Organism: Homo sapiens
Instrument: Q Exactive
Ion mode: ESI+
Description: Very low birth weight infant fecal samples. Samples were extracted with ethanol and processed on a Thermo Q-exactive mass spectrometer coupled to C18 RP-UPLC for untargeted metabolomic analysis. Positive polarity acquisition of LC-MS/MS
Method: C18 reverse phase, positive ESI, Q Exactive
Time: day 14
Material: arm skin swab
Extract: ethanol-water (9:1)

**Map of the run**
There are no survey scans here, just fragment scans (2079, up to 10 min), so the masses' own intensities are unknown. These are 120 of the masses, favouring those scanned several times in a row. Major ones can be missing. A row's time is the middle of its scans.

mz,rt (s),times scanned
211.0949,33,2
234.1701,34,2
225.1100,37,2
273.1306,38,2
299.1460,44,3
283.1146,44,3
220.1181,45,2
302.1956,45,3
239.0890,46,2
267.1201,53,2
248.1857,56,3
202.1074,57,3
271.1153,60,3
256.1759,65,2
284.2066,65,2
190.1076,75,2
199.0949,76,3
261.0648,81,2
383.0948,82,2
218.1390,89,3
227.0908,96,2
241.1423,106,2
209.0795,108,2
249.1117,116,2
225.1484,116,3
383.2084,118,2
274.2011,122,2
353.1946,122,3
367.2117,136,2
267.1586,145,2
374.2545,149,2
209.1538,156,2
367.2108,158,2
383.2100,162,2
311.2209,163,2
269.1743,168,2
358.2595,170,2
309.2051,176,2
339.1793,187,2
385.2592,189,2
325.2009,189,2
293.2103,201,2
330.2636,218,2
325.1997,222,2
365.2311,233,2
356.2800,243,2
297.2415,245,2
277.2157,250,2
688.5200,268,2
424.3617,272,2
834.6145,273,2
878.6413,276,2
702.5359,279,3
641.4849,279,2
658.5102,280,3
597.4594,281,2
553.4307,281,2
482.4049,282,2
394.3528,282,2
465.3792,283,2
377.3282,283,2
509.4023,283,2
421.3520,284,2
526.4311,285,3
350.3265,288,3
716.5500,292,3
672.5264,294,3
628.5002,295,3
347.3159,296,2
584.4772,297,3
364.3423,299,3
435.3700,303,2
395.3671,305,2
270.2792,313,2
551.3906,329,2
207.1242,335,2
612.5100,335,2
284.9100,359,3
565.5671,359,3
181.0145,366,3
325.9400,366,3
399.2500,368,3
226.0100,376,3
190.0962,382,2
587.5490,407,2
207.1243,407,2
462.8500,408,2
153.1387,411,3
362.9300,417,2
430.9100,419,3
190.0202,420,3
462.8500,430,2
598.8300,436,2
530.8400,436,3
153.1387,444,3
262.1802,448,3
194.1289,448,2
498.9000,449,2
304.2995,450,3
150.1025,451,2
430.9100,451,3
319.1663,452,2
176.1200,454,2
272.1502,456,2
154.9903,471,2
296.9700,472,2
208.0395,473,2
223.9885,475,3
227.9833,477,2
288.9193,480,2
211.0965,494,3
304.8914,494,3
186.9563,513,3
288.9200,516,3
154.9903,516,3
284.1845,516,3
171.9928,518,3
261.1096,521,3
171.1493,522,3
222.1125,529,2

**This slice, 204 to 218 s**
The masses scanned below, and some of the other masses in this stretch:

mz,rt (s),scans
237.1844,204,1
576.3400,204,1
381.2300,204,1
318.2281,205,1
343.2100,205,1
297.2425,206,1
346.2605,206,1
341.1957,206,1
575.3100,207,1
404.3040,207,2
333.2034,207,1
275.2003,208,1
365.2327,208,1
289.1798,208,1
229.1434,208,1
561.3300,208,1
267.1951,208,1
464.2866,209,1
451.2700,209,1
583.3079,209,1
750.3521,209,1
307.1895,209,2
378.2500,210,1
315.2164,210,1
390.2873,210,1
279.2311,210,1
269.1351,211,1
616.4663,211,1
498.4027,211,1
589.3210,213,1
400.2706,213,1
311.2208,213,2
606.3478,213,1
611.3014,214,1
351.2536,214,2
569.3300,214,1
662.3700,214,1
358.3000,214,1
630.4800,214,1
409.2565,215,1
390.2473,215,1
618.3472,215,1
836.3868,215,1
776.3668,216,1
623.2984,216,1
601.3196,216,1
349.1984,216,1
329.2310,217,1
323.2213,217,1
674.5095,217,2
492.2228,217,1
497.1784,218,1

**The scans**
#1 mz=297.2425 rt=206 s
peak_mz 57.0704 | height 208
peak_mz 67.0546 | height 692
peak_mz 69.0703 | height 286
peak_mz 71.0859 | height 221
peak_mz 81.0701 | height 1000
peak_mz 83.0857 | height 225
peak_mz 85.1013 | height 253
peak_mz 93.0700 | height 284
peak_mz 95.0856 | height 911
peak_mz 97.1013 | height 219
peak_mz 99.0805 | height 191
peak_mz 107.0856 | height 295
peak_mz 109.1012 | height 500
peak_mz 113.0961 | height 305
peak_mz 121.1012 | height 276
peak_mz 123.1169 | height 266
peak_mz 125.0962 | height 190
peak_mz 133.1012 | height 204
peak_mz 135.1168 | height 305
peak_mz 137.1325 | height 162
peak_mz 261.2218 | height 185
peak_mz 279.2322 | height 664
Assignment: Tentatively the lipid FA 18:1;O2 (C18H34O4, [M+H-H2O]+). Estimated probability 0.54.
Fragment ions:
  279.2322 C18H31O2+ loss of H2O
  261.2218 C18H29O+ loss of 2 H2O
  137.1325 C10H17+
  135.1168 C10H15+
  133.1012 C10H13+
  125.0962 C8H13O+
  123.1169 C9H15+
  121.1012 C9H13+
  113.0961 C7H13O+
  109.1012 C8H13+
  107.0856 C8H11+
  99.0805 C6H11O+
  97.1013 C7H13+
  95.0856 C7H11+
  93.0700 C7H9+
  85.1013 C6H13+
  83.0857 C6H11+
  81.0701 C6H9+
  71.0859 C5H11+
  69.0703 C5H9+
  67.0546 C5H7+
  57.0704 C4H9+

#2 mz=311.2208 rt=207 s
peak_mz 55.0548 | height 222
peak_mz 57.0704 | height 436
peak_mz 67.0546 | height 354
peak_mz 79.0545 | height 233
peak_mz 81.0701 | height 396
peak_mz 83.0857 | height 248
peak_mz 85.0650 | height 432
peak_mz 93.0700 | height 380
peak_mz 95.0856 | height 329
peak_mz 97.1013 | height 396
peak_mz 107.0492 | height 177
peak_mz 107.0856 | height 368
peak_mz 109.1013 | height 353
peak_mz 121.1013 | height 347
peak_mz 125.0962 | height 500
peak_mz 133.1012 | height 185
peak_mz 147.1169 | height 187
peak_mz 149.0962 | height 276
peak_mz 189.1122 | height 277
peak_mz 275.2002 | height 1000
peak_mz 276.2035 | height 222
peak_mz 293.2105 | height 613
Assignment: Ion formula C18H31O4+; adduct and structure open. Estimated probability 1.00.
Fragment ions:
  293.2105 C18H29O3+ loss of H2O
  275.2002 C18H27O2+ loss of 2 H2O
  189.1122 C9H17O4+
  149.0962 C10H13O+
  147.1169 C11H15+
  133.1012 C10H13+
  125.0962 C8H13O+
  121.1013 C9H13+
  109.1013 C8H13+
  107.0856 C8H11+
  107.0492 C7H7O+
  97.1013 C7H13+
  95.0856 C7H11+
  93.0700 C7H9+
  85.0650 C5H9O+
  83.0857 C6H11+
  81.0701 C6H9+
  79.0545 C6H7+
  67.0546 C5H7+
  57.0704 C4H9+
  55.0548 C4H7+

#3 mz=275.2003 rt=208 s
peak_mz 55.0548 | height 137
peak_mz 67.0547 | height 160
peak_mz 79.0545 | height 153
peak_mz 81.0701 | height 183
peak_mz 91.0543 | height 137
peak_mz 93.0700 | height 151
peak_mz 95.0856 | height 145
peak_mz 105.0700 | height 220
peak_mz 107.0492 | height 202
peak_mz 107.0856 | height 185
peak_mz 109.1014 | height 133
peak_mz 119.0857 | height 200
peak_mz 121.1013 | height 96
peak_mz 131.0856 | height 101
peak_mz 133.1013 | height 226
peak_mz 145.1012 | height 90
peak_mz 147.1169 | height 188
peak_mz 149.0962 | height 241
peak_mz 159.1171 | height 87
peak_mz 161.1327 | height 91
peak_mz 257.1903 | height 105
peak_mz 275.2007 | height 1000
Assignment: Ion formula C18H27O2+; adduct and structure open. Estimated probability 1.00. Class: Fatty Acyls. Possibly formed in the source.
Fragment ions:
  275.2007 C18H27O2+ precursor
  257.1903 C18H25O+ loss of H2O
  161.1327 C12H17+
  159.1171 C12H15+
  149.0962 C10H13O+
  147.1169 C11H15+
  145.1012 C11H13+
  133.1013 C10H13+
  131.0856 C10H11+
  121.1013 C9H13+
  119.0857 C9H11+
  109.1014 C8H13+
  107.0856 C8H11+
  107.0492 C7H7O+
  105.0700 C8H9+
  95.0856 C7H11+
  93.0700 C7H9+
  91.0543 C7H7+
  81.0701 C6H9+
  79.0545 C6H7+
  67.0547 C5H7+
  55.0548 C4H7+

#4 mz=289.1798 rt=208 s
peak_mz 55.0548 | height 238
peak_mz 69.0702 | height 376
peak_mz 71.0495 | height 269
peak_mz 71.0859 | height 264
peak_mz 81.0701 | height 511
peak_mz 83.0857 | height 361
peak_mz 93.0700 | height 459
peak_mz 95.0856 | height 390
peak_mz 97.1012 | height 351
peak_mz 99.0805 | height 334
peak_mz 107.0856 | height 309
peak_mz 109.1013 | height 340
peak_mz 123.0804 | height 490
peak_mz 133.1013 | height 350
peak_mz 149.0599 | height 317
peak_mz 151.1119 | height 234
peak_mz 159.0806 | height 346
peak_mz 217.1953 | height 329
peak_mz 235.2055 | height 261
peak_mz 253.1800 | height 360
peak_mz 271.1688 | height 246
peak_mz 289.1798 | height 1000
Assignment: Ion formula C18H25O3+; adduct and structure open. Estimated probability 1.00.
Fragment ions:
  289.1798 C18H25O3+ precursor
  271.1688 C18H23O2+ loss of H2O
  217.1953 C16H25+ loss of C2O3
  159.0806 C11H11O+
  151.1119 C10H15O+
  149.0599 C9H9O2+
  133.1013 C10H13+
  123.0804 C8H11O+
  109.1013 C8H13+
  107.0856 C8H11+
  99.0805 C6H11O+
  97.1012 C7H13+
  95.0856 C7H11+
  93.0700 C7H9+
  83.0857 C6H11+
  81.0701 C6H9+
  71.0859 C5H11+
  71.0495 C4H7O+
  69.0702 C5H9+
  55.0548 C4H7+

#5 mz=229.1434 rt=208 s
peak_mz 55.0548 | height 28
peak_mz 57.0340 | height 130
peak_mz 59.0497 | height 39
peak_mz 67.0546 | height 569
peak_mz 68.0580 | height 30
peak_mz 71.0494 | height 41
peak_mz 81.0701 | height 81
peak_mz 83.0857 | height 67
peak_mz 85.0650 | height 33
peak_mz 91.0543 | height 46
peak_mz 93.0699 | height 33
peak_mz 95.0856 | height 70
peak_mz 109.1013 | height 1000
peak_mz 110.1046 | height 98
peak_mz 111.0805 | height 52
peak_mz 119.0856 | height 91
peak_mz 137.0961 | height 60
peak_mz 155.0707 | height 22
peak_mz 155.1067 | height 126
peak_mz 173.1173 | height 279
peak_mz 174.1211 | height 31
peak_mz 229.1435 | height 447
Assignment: Likely formula C12H20O4 ([M+H]+, ion C12H21O4+). Estimated probability 0.96.
Fragment ions:
  229.1435 C12H21O4+ precursor
  173.1173 C9H17O3+ loss of C3H4O
  155.1067 C9H15O2+ loss of C3H6O2
  137.0961 C9H13O+ loss of C3H8O3
  119.0856 C9H11+
  111.0805 C7H11O+
  109.1013 C8H13+
  95.0856 C7H11+
  91.0543 C7H7+
  83.0857 C6H11+
  81.0701 C6H9+
  71.0494 C4H7O+
  67.0546 C5H7+
  57.0340 C3H5O+

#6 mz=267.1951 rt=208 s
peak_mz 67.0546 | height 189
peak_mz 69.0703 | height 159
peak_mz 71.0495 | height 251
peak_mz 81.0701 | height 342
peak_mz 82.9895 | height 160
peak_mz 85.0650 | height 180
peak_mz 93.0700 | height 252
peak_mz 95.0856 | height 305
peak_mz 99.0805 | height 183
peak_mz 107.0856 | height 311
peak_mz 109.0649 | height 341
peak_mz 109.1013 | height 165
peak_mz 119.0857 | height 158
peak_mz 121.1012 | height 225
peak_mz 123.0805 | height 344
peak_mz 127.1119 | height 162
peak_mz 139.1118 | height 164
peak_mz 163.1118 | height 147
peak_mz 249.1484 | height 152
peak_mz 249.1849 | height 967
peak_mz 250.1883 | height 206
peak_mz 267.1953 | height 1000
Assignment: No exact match. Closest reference: FA 18:3;O2 ([M+H-H2O]+ 293.2111), shifted by -26.0157 (-C2H2). Ion formula C16H27O3+. The scaffold is a hypothesis.
Fragment ions:
  267.1953 C16H27O3+ precursor
  249.1849 C16H25O2+ loss of H2O
  163.1118 C11H15O+
  123.0805 C8H11O+
  121.1012 C9H13+
  119.0857 C9H11+
  109.1013 C8H13+
  109.0649 C7H9O+
  107.0856 C8H11+
  99.0805 C6H11O+
  95.0856 C7H11+
  93.0700 C7H9+
  85.0650 C5H9O+
  81.0701 C6H9+
  71.0495 C4H7O+
  69.0703 C5H9+
  67.0546 C5H7+

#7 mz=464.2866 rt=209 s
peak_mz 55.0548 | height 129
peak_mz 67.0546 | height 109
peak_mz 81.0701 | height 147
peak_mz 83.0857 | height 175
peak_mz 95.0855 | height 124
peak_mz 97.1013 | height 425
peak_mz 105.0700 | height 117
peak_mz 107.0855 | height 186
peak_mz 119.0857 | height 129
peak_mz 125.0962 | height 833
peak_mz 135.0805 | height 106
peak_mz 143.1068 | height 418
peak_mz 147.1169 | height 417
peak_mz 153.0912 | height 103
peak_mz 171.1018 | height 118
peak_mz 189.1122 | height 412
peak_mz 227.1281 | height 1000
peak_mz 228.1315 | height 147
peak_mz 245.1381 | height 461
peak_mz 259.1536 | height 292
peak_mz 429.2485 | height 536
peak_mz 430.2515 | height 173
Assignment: Likely formula C22H38O9 ([M+NH4]+, ion C22H42NO9+). Estimated probability 0.96.
Fragment ions:
  429.2485 C22H37O8+ loss of H2O + NH3
  259.1536 C13H23O5+
  245.1381 C12H21O5+
  227.1281 C12H19O4+
  189.1122 C9H17O4+
  171.1018 C9H15O3+
  153.0912 C9H13O2+
  147.1169 C11H15+
  143.1068 C8H15O2+
  135.0805 C9H11O+
  125.0962 C8H13O+
  119.0857 C9H11+
  107.0855 C8H11+
  105.0700 C8H9+
  97.1013 C7H13+
  95.0855 C7H11+
  83.0857 C6H11+
  81.0701 C6H9+
  67.0546 C5H7+
  55.0548 C4H7+
Structure candidates for C22H38O9 [M+NH4]+, most likely first:
  COC(=O)CCCCCCCC(=O)OCC(O)COC(=O)CCCCCCCC(=O)O (in silico), p=5%
  COC(=O)CCCCCCCC(=O)OC(CO)COC(=O)CCCCCCCC(=O)O (in silico), p=4%
  COC(=O)CCCCCCCC(=O)OCC(CO)OC(=O)CCCCCCCC(=O)O (in silico), p=4%
  other, p=87%

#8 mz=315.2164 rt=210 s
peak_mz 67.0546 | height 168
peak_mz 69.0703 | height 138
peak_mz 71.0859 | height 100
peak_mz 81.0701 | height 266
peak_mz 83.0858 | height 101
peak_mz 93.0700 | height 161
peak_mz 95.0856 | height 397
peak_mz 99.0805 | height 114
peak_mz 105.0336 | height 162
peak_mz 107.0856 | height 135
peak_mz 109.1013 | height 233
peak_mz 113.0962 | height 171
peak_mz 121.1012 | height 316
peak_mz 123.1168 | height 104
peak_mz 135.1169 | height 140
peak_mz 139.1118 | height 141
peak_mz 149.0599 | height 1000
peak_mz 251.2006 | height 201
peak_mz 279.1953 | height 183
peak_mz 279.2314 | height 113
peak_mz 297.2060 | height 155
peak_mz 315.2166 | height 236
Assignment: Likely formula C17H30O5 ([M+H]+, ion C17H31O5+). Estimated probability 0.82.
Fragment ions:
  315.2166 C17H31O5+ precursor
  297.2060 C17H29O4+ loss of H2O
  279.1953 C17H27O3+ loss of 2 H2O
  251.2006 C16H27O2+ loss of CH2O2 + H2O
  149.0599 C9H9O2+
  139.1118 C9H15O+
  135.1169 C10H15+
  123.1168 C9H15+
  121.1012 C9H13+
  113.0962 C7H13O+
  109.1013 C8H13+
  107.0856 C8H11+
  105.0336 C7H5O+
  99.0805 C6H11O+
  95.0856 C7H11+
  93.0700 C7H9+
  83.0858 C6H11+
  81.0701 C6H9+
  71.0859 C5H11+
  69.0703 C5H9+
  67.0546 C5H7+

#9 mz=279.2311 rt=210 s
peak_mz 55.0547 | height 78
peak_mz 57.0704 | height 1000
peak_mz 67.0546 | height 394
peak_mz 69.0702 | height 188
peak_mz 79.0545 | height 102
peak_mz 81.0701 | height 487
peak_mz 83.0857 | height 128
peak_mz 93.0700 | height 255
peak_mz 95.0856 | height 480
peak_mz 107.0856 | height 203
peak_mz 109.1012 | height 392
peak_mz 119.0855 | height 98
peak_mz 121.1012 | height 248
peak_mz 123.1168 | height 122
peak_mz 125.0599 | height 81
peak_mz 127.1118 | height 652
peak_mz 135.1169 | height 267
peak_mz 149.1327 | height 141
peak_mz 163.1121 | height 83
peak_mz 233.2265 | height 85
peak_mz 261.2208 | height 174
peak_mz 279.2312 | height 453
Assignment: Appears at about the same time as scan 1, and the two masses fit one molecule, C18H34O4, as [M+H-H2O]+ there and [M+H-2H2O]+ here. That would make the ion C18H31O2+.
Fragment ions:
  279.2312 C18H31O2+ precursor
  261.2208 C18H29O+ loss of H2O
  233.2265 C17H29+ loss of CH2O2
  163.1121 C11H15O+
  149.1327 C11H17+
  135.1169 C10H15+
  127.1118 C8H15O+
  125.0599 C7H9O2+
  123.1168 C9H15+
  121.1012 C9H13+
  119.0855 C9H11+
  109.1012 C8H13+
  107.0856 C8H11+
  95.0856 C7H11+
  93.0700 C7H9+
  83.0857 C6H11+
  81.0701 C6H9+
  79.0545 C6H7+
  69.0702 C5H9+
  67.0546 C5H7+
  57.0704 C4H9+
  55.0547 C4H7+

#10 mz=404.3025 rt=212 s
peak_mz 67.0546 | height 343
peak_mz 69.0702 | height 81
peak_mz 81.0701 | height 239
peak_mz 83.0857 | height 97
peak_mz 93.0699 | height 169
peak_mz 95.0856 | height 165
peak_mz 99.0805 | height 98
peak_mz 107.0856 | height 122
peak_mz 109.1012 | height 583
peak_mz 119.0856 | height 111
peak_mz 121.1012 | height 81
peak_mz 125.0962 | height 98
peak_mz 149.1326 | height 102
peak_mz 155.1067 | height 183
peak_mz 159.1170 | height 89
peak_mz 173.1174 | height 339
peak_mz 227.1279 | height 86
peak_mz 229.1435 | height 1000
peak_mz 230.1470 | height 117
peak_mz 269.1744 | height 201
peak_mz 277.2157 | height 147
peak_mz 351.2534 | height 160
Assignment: Likely formula C21H38O6 ([M+NH4]+, ion C21H42NO6+). Estimated probability 0.98.
Fragment ions:
  351.2534 C21H35O4+ loss of 2 H2O + NH3
  277.2157 C18H29O2+
  229.1435 C12H21O4+
  173.1174 C9H17O3+
  159.1170 C12H15+
  155.1067 C9H15O2+
  149.1326 C11H17+
  125.0962 C8H13O+
  121.1012 C9H13+
  119.0856 C9H11+
  109.1012 C8H13+
  107.0856 C8H11+
  99.0805 C6H11O+
  95.0856 C7H11+
  93.0699 C7H9+
  83.0857 C6H11+
  81.0701 C6H9+
  69.0702 C5H9+
  67.0546 C5H7+

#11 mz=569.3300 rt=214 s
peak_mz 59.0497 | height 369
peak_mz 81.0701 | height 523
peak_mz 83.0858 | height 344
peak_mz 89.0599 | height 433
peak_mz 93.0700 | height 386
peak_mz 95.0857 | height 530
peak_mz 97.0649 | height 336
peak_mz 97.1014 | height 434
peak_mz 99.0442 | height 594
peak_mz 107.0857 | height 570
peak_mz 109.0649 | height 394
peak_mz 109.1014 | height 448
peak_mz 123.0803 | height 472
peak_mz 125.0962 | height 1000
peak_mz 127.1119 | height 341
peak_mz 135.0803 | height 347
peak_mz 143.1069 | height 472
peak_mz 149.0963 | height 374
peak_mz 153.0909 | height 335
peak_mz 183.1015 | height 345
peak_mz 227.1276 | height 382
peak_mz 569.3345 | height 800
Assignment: Formula candidates: C30H49O10+ 0.28. Fragments with one fitting formula: 109.1014 C8H13+, 107.0857 C8H11+, 97.1014 C7H13+, 95.0857 C7H11+, 93.0700 C7H9+, 89.0599 C4H9O2+, 83.0858 C6H11+, 81.0701 C6H9+, 59.0497 C3H7O+. Possible markers: 89.0599 (polyethylene glycol unit).

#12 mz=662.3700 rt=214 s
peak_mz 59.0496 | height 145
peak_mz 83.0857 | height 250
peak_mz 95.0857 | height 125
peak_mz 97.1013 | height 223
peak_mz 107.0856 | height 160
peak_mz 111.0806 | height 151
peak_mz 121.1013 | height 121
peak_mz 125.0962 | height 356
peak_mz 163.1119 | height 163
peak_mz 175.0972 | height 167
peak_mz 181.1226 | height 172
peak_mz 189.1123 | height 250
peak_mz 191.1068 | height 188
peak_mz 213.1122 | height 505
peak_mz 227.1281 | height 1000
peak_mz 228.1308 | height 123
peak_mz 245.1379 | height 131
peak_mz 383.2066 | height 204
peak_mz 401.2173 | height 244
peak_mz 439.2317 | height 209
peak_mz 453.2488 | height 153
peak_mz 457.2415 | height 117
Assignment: Best ion formula, uncertain: C32H56NO13+. Estimated probability 0.78.
Fragment ions:
  457.2415 C23H37O9+
  453.2488 C24H37O8+
  439.2317 C23H35O8+
  401.2173 C20H33O8+
  383.2066 C20H31O7+
  245.1379 C12H21O5+
  227.1281 C12H19O4+
  213.1122 C11H17O4+
  191.1068 C12H15O2+
  189.1123 C9H17O4+
  181.1226 C11H17O2+
  175.0972 C8H15O4+
  163.1119 C11H15O+
  125.0962 C8H13O+
  121.1013 C9H13+
  111.0806 C7H11O+
  107.0856 C8H11+
  97.1013 C7H13+
  95.0857 C7H11+
  83.0857 C6H11+
  59.0496 C3H7O+

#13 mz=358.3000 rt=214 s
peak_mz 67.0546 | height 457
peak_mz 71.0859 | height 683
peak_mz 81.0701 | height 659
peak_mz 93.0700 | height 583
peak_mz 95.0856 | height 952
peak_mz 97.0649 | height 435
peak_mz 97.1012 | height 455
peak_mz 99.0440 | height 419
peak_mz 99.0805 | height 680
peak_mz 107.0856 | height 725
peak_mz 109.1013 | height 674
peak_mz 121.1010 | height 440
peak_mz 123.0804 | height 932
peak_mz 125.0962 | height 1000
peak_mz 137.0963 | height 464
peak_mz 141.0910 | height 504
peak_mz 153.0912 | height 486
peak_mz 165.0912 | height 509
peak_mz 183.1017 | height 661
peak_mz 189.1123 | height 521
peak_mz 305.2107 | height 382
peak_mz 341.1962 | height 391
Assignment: Fragments with one fitting formula: 121.1010 C9H13+, 109.1013 C8H13+, 107.0856 C8H11+, 97.1012 C7H13+, 95.0856 C7H11+, 93.0700 C7H9+, 81.0701 C6H9+, 71.0859 C5H11+, 67.0546 C5H7+.

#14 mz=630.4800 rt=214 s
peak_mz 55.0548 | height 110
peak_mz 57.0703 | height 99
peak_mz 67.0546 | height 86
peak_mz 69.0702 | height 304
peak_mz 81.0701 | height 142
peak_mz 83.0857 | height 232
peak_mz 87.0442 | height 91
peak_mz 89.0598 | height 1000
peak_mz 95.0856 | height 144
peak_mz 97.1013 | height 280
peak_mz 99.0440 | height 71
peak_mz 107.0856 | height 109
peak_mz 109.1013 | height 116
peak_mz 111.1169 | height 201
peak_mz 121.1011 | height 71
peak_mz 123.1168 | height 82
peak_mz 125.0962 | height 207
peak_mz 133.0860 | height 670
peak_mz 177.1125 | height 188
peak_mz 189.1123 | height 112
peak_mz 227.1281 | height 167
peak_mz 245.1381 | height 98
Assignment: Likely formula C31H64O11 ([M+NH4]+, ion C31H68NO11+). Estimated probability 0.94.
Fragment ions:
  245.1381 C12H21O5+
  227.1281 C12H19O4+
  189.1123 C9H17O4+
  177.1125 C8H17O4+
  133.0860 C6H13O3+
  125.0962 C8H13O+
  123.1168 C9H15+
  121.1011 C9H13+
  111.1169 C8H15+
  109.1013 C8H13+
  107.0856 C8H11+
  99.0440 C5H7O2+
  97.1013 C7H13+
  95.0856 C7H11+
  89.0598 C4H9O2+
  87.0442 C4H7O2+
  83.0857 C6H11+
  81.0701 C6H9+
  69.0702 C5H9+
  67.0546 C5H7+
  57.0703 C4H9+
  55.0548 C4H7+
Structure candidates for C31H64O11 [M+NH4]+, most likely first:
  CCCCCCCCCCCC(O)COCCOCCOCCOCCOCCOCCOCCOCCOCCO (in silico), p=7%
  CCCCCCCCCCCOCCOCCOCCOCCOCCOCCOCCOCCOCCOCCO, p=3%
  other, p=90%

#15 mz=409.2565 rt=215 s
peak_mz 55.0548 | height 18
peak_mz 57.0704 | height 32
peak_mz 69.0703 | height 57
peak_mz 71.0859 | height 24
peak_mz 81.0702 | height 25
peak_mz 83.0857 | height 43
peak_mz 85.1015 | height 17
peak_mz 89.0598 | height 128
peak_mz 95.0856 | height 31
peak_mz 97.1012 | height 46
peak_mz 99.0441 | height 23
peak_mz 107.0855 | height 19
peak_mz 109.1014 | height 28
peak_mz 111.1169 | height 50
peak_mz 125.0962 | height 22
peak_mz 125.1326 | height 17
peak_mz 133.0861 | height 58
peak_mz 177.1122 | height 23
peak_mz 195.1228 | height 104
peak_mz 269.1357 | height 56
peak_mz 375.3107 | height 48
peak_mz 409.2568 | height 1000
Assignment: Likely formula C21H38O6 ([M+Na]+, ion C21H38NaO6+). This ion alone may not settle the call. Estimated probability 0.84.
Fragment ions:
  409.2568 C21H38NaO6+ precursor
  269.1357 C12H22NaO5+
  195.1228 C8H19O5+
  125.1326 C9H17+
  125.0962 C8H13O+
  111.1169 C8H15+
  109.1014 C8H13+
  107.0855 C8H11+
  99.0441 C5H7O2+
  97.1012 C7H13+
  95.0856 C7H11+
  85.1015 C6H13+
  83.0857 C6H11+
  81.0702 C6H9+
  71.0859 C5H11+
  69.0703 C5H9+
  57.0704 C4H9+
  55.0548 C4H7+

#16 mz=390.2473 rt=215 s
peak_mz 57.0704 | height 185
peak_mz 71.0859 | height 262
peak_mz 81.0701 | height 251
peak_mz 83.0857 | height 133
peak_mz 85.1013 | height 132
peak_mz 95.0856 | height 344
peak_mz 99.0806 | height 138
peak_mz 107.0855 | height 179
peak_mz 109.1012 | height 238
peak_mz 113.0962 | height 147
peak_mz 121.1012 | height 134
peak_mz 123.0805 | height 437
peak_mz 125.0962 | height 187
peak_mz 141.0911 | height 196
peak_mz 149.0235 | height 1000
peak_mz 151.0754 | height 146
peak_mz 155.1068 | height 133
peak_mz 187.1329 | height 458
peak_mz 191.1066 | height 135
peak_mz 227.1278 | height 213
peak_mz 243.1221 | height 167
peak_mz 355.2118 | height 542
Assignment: Losses from the precursor: H2O + NH3 to 355.2118. Fragments with one fitting formula: 121.1012 C9H13+, 109.1012 C8H13+, 107.0855 C8H11+, 95.0856 C7H11+, 85.1013 C6H13+, 83.0857 C6H11+, 81.0701 C6H9+, 71.0859 C5H11+, 57.0704 C4H9+.

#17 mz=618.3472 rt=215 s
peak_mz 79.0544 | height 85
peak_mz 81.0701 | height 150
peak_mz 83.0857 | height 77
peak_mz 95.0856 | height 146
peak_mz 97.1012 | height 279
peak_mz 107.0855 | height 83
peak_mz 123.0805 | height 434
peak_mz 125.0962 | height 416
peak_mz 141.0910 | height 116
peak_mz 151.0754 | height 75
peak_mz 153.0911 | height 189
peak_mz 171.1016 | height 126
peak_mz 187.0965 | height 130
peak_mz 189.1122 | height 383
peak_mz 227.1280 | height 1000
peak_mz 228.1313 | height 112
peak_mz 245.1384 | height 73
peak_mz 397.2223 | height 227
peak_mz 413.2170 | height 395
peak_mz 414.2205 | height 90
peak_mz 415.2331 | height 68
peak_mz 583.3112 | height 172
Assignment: Formula candidates: C30H52NO12+ 0.34. Losses from the precursor: H2O + NH3 to 583.3112. Fragments with one fitting formula: 107.0855 C8H11+, 97.1012 C7H13+, 95.0856 C7H11+, 83.0857 C6H11+, 81.0701 C6H9+, 79.0544 C6H7+.

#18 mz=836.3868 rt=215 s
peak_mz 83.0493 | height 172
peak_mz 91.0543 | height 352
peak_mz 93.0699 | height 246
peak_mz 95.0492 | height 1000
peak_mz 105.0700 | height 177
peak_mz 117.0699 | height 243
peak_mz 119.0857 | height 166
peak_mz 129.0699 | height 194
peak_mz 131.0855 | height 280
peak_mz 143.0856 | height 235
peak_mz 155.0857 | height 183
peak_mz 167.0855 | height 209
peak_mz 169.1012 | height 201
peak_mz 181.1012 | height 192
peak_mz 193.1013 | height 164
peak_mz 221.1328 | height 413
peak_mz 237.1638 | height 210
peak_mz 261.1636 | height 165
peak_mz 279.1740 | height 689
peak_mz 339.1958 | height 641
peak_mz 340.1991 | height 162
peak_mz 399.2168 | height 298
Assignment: Fragments with one fitting formula: 169.1012 C13H13+, 155.0857 C12H11+, 143.0856 C11H11+, 131.0855 C10H11+, 129.0699 C10H9+, 119.0857 C9H11+, 117.0699 C9H9+, 105.0700 C8H9+, 93.0699 C7H9+, 91.0543 C7H7+. Possible markers: 91.0543 (benzyl or tropylium).

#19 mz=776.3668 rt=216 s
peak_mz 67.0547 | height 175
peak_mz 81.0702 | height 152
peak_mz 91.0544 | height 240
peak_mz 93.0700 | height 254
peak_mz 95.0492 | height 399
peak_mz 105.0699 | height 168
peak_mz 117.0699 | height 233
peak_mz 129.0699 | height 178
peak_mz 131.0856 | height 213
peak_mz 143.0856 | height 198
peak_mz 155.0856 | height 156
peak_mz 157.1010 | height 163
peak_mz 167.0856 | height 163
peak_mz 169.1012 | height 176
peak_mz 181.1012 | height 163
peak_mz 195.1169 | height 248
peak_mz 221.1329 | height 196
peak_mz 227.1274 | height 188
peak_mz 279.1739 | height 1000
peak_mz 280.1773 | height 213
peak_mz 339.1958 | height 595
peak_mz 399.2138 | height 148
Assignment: Likely formula C36H54O17 ([M+NH4]+, ion C36H58NO17+). Estimated probability 0.85.
Fragment ions:
  339.1958 C22H27O3+
  279.1739 C20H23O+
  227.1274 C12H19O4+
  221.1329 C17H17+
  195.1169 C15H15+
  181.1012 C14H13+
  169.1012 C13H13+
  167.0856 C13H11+
  157.1010 C12H13+
  155.0856 C12H11+
  143.0856 C11H11+
  131.0856 C10H11+
  129.0699 C10H9+
  117.0699 C9H9+
  105.0699 C8H9+
  95.0492 C6H7O+
  93.0700 C7H9+
  91.0544 C7H7+
  81.0702 C6H9+
  67.0547 C5H7+

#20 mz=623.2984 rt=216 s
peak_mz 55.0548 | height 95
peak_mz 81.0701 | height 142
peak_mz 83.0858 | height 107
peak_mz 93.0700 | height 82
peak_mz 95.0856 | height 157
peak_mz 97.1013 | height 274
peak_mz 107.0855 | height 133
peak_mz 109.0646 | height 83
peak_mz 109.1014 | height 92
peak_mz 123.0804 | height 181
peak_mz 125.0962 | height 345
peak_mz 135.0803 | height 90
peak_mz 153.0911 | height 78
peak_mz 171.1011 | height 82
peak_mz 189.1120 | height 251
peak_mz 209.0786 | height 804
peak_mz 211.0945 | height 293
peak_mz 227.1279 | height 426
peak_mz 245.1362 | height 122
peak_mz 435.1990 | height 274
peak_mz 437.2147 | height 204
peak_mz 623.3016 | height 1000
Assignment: Fragments with one fitting formula: 109.1014 C8H13+, 107.0855 C8H11+, 97.1013 C7H13+, 95.0856 C7H11+, 93.0700 C7H9+, 83.0858 C6H11+, 81.0701 C6H9+, 55.0548 C4H7+.

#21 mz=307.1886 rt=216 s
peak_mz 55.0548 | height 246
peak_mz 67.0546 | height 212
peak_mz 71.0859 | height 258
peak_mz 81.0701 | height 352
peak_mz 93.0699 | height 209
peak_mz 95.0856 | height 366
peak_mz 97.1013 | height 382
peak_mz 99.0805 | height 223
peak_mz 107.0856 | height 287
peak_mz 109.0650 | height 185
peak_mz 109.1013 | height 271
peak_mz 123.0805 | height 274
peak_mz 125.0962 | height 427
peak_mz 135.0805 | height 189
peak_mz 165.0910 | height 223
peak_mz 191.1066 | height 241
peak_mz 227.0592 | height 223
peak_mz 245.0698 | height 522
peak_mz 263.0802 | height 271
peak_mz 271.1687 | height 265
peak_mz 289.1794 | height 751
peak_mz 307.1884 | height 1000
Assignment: Ion formula C18H27O4+; adduct and structure open. A better scan would help confirm this. Estimated probability 0.93.
Fragment ions:
  307.1884 C18H27O4+ precursor
  289.1794 C18H25O3+ loss of H2O
  271.1687 C18H23O2+ loss of 2 H2O
  191.1066 C12H15O2+
  165.0910 C10H13O2+
  135.0805 C9H11O+
  125.0962 C8H13O+
  123.0805 C8H11O+
  109.1013 C8H13+
  109.0650 C7H9O+
  107.0856 C8H11+
  99.0805 C6H11O+
  97.1013 C7H13+
  95.0856 C7H11+
  93.0699 C7H9+
  81.0701 C6H9+
  71.0859 C5H11+
  67.0546 C5H7+
  55.0548 C4H7+

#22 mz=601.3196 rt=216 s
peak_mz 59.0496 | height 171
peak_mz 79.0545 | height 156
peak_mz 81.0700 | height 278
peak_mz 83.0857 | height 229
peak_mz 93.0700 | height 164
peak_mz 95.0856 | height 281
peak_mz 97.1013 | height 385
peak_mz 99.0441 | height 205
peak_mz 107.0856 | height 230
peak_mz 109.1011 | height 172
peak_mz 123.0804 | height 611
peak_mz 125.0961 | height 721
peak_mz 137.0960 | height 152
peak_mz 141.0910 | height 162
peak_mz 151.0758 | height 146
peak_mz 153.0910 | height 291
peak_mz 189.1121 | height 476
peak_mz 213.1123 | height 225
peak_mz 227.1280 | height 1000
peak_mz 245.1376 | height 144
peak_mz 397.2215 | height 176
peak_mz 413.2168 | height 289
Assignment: Likely formula C30H48O12 ([M+H]+, ion C30H49O12+). A better scan would help confirm this. Estimated probability 0.79.
Fragment ions:
  413.2168 C21H33O8+
  397.2215 C21H33O7+
  245.1376 C12H21O5+
  227.1280 C12H19O4+
  213.1123 C11H17O4+
  189.1121 C9H17O4+
  153.0910 C9H13O2+
  151.0758 C9H11O2+
  141.0910 C8H13O2+
  137.0960 C9H13O+
  125.0961 C8H13O+
  123.0804 C8H11O+
  109.1011 C8H13+
  107.0856 C8H11+
  99.0441 C5H7O2+
  97.1013 C7H13+
  95.0856 C7H11+
  93.0700 C7H9+
  83.0857 C6H11+
  81.0700 C6H9+
  79.0545 C6H7+
  59.0496 C3H7O+

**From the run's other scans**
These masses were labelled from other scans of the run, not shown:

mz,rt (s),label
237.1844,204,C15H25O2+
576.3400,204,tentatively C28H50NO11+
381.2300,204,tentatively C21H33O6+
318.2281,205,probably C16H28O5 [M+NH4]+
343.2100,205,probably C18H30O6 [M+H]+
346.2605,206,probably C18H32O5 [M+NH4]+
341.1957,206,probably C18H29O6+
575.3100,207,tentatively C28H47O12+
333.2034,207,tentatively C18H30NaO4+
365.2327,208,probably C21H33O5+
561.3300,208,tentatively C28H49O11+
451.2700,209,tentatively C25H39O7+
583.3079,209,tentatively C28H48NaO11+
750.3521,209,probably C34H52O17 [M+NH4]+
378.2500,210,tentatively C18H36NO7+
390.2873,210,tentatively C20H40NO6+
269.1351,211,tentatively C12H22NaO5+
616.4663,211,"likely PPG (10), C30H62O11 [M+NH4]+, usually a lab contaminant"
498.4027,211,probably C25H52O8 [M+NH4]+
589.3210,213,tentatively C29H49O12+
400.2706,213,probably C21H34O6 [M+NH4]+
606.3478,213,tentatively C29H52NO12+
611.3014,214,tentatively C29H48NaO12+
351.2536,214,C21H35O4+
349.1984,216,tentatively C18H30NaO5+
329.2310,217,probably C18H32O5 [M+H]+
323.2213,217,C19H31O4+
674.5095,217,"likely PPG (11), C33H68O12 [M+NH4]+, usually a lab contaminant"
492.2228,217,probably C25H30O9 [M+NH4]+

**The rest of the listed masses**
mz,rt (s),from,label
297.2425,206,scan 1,"tentatively FA 18:1;O2, C18H34O4 [M+H-H2O]+"
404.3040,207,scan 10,probably C21H38O6 [M+NH4]+
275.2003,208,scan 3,C18H27O2+
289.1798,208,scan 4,C18H25O3+
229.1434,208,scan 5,probably C12H20O4 [M+H]+
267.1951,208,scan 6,C16H27O3+
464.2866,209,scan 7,probably C22H38O9 [M+NH4]+
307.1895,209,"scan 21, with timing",probably [M+H-2H2O]+ of the molecule that gives 343.2100 (C18H30O6)
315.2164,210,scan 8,probably C17H30O5 [M+H]+
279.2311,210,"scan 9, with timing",probably [M+H-2H2O]+ of the molecule that gives 297.2425 (tentatively FA 18:1;O2)
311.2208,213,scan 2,C18H31O4+
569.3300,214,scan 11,unknown
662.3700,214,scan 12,tentatively C32H56NO13+
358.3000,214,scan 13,unknown
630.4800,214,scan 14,probably C31H64O11 [M+NH4]+
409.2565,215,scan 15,probably C21H38O6 [M+Na]+
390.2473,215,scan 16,unknown
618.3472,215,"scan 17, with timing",probably [M+NH4]+ of the molecule that gives 601.3196 (C30H48O12)
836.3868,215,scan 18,unknown
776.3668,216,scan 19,probably C36H54O17 [M+NH4]+
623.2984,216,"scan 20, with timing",probably [M+Na]+ of the molecule that gives 601.3196 (C30H48O12)
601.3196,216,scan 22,probably C30H48O12 [M+H]+
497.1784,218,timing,probably [M+Na]+ of the molecule that gives 492.2228 (C25H30O9)

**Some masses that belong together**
- At 205 s, 2 masses probably come from one molecule, C18H30O6: 343.2100 [M+H]+ and 307.1895 [M+H-2H2O]+.
- At 206 s, 2 masses probably come from one molecule, tentatively FA 18:1;O2 (C18H34O4): 297.2425 [M+H-H2O]+ and 279.2311 [M+H-2H2O]+.
- At 216 s, 3 masses probably come from one molecule, C30H48O12: 601.3196 [M+H]+, 623.2984 [M+Na]+ and 618.3472 [M+NH4]+.
- At 217 s, 2 masses probably come from one molecule, C25H30O9: 492.2228 [M+NH4]+ and 497.1784 [M+Na]+.